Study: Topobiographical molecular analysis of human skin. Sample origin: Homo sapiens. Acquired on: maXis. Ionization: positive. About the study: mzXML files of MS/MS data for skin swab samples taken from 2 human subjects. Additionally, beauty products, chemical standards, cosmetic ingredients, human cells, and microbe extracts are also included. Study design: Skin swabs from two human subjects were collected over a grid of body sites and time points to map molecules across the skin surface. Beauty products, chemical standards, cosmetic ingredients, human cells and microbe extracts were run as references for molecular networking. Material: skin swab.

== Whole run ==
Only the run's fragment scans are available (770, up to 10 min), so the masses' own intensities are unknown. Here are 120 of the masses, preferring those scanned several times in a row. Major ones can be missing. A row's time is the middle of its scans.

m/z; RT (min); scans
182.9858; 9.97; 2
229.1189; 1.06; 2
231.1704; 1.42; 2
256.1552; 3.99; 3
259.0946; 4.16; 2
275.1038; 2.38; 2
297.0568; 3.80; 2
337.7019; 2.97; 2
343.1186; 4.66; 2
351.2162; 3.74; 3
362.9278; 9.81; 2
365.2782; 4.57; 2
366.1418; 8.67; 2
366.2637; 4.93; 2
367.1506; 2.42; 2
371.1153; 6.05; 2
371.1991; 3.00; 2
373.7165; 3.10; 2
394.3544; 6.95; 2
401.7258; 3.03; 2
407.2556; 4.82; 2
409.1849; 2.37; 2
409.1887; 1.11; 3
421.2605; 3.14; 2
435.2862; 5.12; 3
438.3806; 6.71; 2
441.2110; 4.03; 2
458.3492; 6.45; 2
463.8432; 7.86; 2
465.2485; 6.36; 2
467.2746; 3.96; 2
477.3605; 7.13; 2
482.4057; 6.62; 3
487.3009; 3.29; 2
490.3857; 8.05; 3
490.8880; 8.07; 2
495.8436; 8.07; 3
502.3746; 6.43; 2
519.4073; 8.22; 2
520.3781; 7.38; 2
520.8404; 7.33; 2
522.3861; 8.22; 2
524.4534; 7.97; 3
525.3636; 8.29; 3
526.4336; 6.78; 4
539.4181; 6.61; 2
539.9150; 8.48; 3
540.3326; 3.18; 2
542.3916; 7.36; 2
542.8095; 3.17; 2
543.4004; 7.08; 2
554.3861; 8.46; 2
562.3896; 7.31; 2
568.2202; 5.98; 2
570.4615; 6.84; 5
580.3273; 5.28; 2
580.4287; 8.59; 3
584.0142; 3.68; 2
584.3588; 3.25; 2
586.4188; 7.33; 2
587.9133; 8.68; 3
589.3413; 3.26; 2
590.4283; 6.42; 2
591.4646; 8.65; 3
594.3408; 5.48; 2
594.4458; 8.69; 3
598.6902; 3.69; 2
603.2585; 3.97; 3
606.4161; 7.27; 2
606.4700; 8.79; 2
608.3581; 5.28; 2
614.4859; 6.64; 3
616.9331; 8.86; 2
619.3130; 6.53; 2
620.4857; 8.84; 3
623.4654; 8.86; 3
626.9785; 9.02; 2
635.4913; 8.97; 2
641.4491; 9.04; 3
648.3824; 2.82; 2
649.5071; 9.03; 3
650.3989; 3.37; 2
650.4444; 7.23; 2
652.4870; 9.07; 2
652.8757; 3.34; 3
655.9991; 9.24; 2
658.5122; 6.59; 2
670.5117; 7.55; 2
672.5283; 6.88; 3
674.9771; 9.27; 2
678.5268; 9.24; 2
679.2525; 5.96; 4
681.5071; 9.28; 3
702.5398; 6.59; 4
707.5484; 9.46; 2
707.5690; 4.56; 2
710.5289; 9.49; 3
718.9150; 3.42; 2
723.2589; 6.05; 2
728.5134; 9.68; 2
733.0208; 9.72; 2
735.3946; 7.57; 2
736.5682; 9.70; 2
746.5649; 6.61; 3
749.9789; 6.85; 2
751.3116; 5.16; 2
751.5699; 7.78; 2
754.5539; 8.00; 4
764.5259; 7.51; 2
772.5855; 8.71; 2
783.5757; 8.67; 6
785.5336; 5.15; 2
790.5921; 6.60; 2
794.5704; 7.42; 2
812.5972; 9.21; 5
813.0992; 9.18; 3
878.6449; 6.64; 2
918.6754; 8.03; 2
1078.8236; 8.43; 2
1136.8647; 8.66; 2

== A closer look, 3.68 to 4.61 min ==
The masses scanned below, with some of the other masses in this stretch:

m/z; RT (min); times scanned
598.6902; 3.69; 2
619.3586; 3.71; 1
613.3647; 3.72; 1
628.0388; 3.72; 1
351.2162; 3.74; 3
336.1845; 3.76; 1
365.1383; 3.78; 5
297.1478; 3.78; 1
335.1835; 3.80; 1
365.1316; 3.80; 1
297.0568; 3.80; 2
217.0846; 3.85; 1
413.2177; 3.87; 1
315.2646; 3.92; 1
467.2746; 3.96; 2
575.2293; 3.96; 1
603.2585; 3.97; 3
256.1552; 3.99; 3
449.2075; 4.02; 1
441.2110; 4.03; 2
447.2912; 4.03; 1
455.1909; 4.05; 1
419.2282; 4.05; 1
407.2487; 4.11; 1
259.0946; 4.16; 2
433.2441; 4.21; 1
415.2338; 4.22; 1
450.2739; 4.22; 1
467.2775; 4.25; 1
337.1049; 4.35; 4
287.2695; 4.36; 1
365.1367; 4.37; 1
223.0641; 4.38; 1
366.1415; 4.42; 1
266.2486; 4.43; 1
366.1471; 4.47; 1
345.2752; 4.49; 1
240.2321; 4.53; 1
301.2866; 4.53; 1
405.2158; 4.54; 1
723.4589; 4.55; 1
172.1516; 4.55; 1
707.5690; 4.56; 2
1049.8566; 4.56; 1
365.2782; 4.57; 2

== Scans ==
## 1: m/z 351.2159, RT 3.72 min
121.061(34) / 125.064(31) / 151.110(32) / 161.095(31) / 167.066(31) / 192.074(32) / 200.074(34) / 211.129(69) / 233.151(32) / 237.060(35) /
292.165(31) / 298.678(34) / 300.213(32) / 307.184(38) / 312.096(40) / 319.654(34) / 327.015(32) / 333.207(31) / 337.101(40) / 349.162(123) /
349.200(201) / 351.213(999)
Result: Ion formula probably C18H32NaO5+. This ion alone may not settle the call.

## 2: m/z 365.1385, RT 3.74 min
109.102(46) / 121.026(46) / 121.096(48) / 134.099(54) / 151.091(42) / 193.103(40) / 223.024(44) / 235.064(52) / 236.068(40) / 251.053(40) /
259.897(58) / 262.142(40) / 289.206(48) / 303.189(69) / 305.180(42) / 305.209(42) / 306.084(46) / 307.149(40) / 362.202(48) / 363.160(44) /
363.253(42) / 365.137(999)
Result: Ion formula probably C20H22NaO5+. This ion alone may not settle the call.

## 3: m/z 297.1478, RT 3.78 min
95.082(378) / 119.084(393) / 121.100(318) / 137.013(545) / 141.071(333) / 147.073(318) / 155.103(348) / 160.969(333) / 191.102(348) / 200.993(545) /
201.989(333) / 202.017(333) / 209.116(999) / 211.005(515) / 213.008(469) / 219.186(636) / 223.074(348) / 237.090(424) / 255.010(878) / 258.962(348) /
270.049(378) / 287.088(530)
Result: Ion formula probably C19H21O3+. This scan alone may not settle the call.

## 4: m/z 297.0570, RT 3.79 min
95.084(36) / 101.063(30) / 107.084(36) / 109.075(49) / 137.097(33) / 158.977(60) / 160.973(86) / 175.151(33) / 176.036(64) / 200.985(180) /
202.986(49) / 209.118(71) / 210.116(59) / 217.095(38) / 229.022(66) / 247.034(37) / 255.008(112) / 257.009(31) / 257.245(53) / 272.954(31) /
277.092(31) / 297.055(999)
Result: Likely imazalil, C=CCOC(Cn1ccnc1)c1ccc(Cl)cc1Cl (C14H14Cl2N2O, [M+H]+).

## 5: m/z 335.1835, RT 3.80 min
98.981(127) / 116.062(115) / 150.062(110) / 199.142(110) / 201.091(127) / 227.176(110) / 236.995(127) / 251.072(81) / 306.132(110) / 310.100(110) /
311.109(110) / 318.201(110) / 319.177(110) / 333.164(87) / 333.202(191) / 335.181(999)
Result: Ion formula probably C17H28NaO5+. This ion alone may not settle the call.

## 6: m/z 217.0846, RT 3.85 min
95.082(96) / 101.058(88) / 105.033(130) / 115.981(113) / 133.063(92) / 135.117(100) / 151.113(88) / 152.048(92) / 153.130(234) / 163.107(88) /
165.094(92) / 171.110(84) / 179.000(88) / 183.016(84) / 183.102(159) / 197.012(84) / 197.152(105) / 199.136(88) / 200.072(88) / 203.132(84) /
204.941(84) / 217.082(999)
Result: Ion formula C11H14NaO3+; adduct and structure open. This ion alone may not settle the call.

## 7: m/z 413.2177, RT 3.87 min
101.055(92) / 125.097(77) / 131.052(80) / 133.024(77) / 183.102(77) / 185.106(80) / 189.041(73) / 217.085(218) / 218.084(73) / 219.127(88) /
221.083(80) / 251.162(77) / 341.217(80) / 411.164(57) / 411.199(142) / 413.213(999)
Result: Ion formula probably C19H34NaO8+. This ion alone may not settle the call.

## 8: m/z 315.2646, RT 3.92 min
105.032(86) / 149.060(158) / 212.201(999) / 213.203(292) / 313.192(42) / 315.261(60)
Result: Tentatively 2-[3-(decanoylamino)propyl-dimethylazaniumyl]acetate, CCCCCCCCCC(=O)NCCC[N+](C)(C)CC(=O)[O-] (C17H34N2O3, [M+H]+).
Peak assignments: 315.261 C17H35N2O3+ (precursor); 212.201 C13H26NO+; 149.060 C9H9O2+; 105.032 C7H5O+
Chance of each structure for C17H34N2O3 [M+H]+: 2-[3-(decanoylamino)propyl-dimethylazaniumyl]acetate, CCCCCCCCCC(=O)NCCC[N+](C)(C)CC(=O)[O-], p=0.51; none of these, p=0.49

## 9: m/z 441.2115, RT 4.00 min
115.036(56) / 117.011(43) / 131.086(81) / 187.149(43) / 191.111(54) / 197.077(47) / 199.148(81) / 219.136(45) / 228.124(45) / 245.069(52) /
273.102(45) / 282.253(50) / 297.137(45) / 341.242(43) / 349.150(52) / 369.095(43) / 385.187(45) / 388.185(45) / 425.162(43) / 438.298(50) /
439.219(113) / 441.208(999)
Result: Ion formula probably C20H34NaO9+. This ion alone may not settle the call.

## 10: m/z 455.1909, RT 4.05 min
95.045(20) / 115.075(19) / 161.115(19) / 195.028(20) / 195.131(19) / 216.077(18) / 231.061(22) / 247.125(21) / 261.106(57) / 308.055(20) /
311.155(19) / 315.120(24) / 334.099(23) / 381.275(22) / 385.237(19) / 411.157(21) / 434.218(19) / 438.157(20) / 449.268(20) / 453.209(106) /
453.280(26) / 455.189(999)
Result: Ion formula probably C20H32NaO10+. This ion alone may not settle the call.

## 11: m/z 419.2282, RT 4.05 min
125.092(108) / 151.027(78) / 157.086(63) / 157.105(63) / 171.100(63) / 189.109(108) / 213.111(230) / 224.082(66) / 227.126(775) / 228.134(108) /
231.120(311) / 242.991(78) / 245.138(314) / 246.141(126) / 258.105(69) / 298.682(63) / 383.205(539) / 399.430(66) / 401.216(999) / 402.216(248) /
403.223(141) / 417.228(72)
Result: Ion formula probably C20H35O9+.
Peak assignments: 401.216 C20H33O8+ (loss of H2O); 383.205 C20H31O7+ (loss of 2 H2O); 245.138 C12H21O5+; 231.120 C11H19O5+; 227.126 C12H19O4+; 213.111 C11H17O4+; 189.109 C9H17O4+; 171.100 C9H15O3+; 157.086 C8H13O3+

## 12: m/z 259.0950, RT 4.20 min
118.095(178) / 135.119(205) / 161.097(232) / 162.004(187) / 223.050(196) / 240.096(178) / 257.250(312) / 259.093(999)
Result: Ion formula probably C13H16NaO4+. This ion alone may not settle the call.

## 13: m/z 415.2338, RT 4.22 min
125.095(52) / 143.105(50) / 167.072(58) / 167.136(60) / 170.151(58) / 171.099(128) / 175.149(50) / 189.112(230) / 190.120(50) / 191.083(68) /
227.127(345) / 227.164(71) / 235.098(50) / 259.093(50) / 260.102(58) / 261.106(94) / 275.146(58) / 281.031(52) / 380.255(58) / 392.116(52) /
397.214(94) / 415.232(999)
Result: Ion formula probably C21H35O8+.
Peak assignments: 275.146 C13H23O6+; 227.164 C13H23O3+; 227.127 C12H19O4+; 191.083 C15H11+; 189.112 C9H17O4+; 175.149 C13H19+; 171.099 C9H15O3+; 143.105 C8H15O2+; 125.095 C8H13O+

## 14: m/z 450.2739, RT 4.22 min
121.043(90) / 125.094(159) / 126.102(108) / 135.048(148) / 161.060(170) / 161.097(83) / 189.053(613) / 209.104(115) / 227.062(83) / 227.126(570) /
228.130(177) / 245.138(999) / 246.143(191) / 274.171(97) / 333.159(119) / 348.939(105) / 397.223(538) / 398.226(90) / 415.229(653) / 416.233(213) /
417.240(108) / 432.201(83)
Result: Ion formula probably C21H40NO9+.
Peak assignments: 415.229 C21H35O8+ (loss of H2O + NH3); 397.223 C21H33O7+ (loss of 2 H2O + NH3); 245.138 C12H21O5+; 227.126 C12H19O4+; 189.053 C11H9O3+; 161.060 C10H9O2+; 125.094 C8H13O+

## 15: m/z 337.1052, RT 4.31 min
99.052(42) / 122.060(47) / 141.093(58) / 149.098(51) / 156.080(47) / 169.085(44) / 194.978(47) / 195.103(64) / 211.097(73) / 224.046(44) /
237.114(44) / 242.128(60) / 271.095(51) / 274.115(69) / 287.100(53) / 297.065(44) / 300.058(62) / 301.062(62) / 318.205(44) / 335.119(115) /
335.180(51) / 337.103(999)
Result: Ion formula probably C18H18NaO5+. This ion alone may not settle the call.

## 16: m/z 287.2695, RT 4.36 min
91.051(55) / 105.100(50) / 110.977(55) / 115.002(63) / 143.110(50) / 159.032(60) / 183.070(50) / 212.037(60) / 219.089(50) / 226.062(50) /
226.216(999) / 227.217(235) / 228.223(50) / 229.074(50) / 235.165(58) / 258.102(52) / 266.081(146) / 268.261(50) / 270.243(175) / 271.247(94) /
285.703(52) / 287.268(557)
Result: Ion formula probably C16H35N2O2+. This scan alone may not settle the call.
Peak assignments: 287.268 C16H35N2O2+ (precursor); 270.243 C16H32NO2+ (loss of NH3); 226.216 C14H28NO+ (loss of C2H7NO); 105.100 C4H13N2O+; 91.051 C2H7N2O2+
Chance of each structure for C16H34N2O2 [M+H]+: N-[2-(2-hydroxyethylamino)ethyl]dodecanamide, CCCCCCCCCCCC(=O)NCCNCCO, p=0.10; N-[2-(2-aminoethoxy)ethyl]dodecanamide, CCCCCCCCCCCC(=O)NCCOCCN, p=0.07; none of these, p=0.83

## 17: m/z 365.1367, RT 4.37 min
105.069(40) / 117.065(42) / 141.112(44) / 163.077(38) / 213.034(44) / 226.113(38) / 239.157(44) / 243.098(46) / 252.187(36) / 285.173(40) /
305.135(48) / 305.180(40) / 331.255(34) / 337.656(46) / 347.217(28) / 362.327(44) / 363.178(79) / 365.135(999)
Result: Ion formula probably C20H22NaO5+. This ion alone may not settle the call.

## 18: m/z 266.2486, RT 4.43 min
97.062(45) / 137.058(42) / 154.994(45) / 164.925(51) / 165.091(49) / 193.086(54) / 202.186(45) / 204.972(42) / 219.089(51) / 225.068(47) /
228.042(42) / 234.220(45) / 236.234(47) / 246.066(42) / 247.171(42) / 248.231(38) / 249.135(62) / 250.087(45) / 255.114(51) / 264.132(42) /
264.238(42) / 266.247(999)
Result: Ion formula probably C17H32NO+. This scan alone may not settle the call.

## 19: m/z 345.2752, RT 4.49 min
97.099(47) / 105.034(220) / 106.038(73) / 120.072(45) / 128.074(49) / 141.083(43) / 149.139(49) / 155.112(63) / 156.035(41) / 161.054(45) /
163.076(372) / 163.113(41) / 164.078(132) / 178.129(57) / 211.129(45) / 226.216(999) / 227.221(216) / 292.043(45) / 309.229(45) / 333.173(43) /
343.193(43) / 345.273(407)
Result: [M+H]+ of C18H36N2O4; probably CCCCCCCCCCCC(=O)NCCN(CCO)CC(=O)O or a near isomer.
Peak assignments: 345.273 C18H37N2O4+ (precursor); 226.216 C14H28NO+; 163.076 C10H11O2+; 161.054 C5H9N2O4+; 105.034 C7H5O+; 97.099 C7H13+

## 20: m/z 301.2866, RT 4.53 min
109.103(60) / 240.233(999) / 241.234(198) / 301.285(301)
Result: [M+H]+ of C17H36N2O2; probably lauramidopropyl dimethylamine oxide, CCCCCCCCCCCC(=O)NCCC[N+](C)(C)[O-] or a near isomer.
Peak assignments: 301.285 C17H37N2O2+ (precursor); 240.233 C15H30NO+ (loss of C2H7NO)

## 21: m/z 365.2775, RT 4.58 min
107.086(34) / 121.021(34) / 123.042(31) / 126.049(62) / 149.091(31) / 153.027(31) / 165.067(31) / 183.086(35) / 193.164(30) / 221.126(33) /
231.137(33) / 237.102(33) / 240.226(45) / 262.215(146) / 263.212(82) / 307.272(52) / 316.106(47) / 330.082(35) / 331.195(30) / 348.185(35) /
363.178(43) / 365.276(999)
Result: Ion formula probably C19H38N2NaO3+. This scan alone may not settle the call.

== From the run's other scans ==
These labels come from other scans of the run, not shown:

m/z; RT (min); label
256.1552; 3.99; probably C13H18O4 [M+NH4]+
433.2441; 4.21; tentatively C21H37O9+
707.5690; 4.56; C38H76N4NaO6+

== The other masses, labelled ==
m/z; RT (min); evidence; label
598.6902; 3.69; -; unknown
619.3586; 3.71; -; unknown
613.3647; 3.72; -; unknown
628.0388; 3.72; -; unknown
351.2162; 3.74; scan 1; tentatively C18H32NaO5+
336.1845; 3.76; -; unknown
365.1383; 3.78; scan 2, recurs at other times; tentatively C20H22NaO5+ (perhaps background, or a peak's tail)
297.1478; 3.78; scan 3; tentatively C19H21O3+
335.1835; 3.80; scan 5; tentatively C17H28NaO5+
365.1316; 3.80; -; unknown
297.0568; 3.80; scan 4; likely imazalil, C14H14Cl2N2O [M+H]+
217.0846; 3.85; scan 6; probably C11H14NaO3+
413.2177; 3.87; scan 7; tentatively C19H34NaO8+
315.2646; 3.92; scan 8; tentatively 2-[3-(decanoylamino)propyl-dimethylazaniumyl]acetate, C17H34N2O3 [M+H]+, usually a lab contaminant
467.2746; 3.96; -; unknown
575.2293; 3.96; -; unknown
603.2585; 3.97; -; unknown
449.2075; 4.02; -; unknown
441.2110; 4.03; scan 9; tentatively C20H34NaO9+
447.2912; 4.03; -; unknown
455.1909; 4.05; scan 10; tentatively C20H32NaO10+
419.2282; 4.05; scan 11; tentatively C20H35O9+
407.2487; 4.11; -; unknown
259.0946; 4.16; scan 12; tentatively C13H16NaO4+
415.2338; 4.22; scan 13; tentatively C21H35O8+
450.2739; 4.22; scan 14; tentatively C21H40NO9+
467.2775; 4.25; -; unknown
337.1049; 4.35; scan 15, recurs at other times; tentatively C18H18NaO5+ (perhaps background, or a peak's tail)
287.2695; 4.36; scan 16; tentatively C16H35N2O2+
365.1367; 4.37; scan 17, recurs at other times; tentatively C20H22NaO5+ (perhaps background, or a peak's tail)
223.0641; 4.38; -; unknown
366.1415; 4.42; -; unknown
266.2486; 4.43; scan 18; tentatively C17H32NO+
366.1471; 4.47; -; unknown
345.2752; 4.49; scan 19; likely CCCCCCCCCCCC(=O)NCCN(CCO)CC(=O)O or an isomer, C18H36N2O4 [M+H]+, usually a lab contaminant
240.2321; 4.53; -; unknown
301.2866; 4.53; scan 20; likely lauramidopropyl dimethylamine oxide or an isomer, C17H36N2O2 [M+H]+, usually a lab contaminant
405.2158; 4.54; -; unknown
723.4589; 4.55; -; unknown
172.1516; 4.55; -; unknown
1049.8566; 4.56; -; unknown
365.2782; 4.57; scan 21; tentatively C19H38N2NaO3+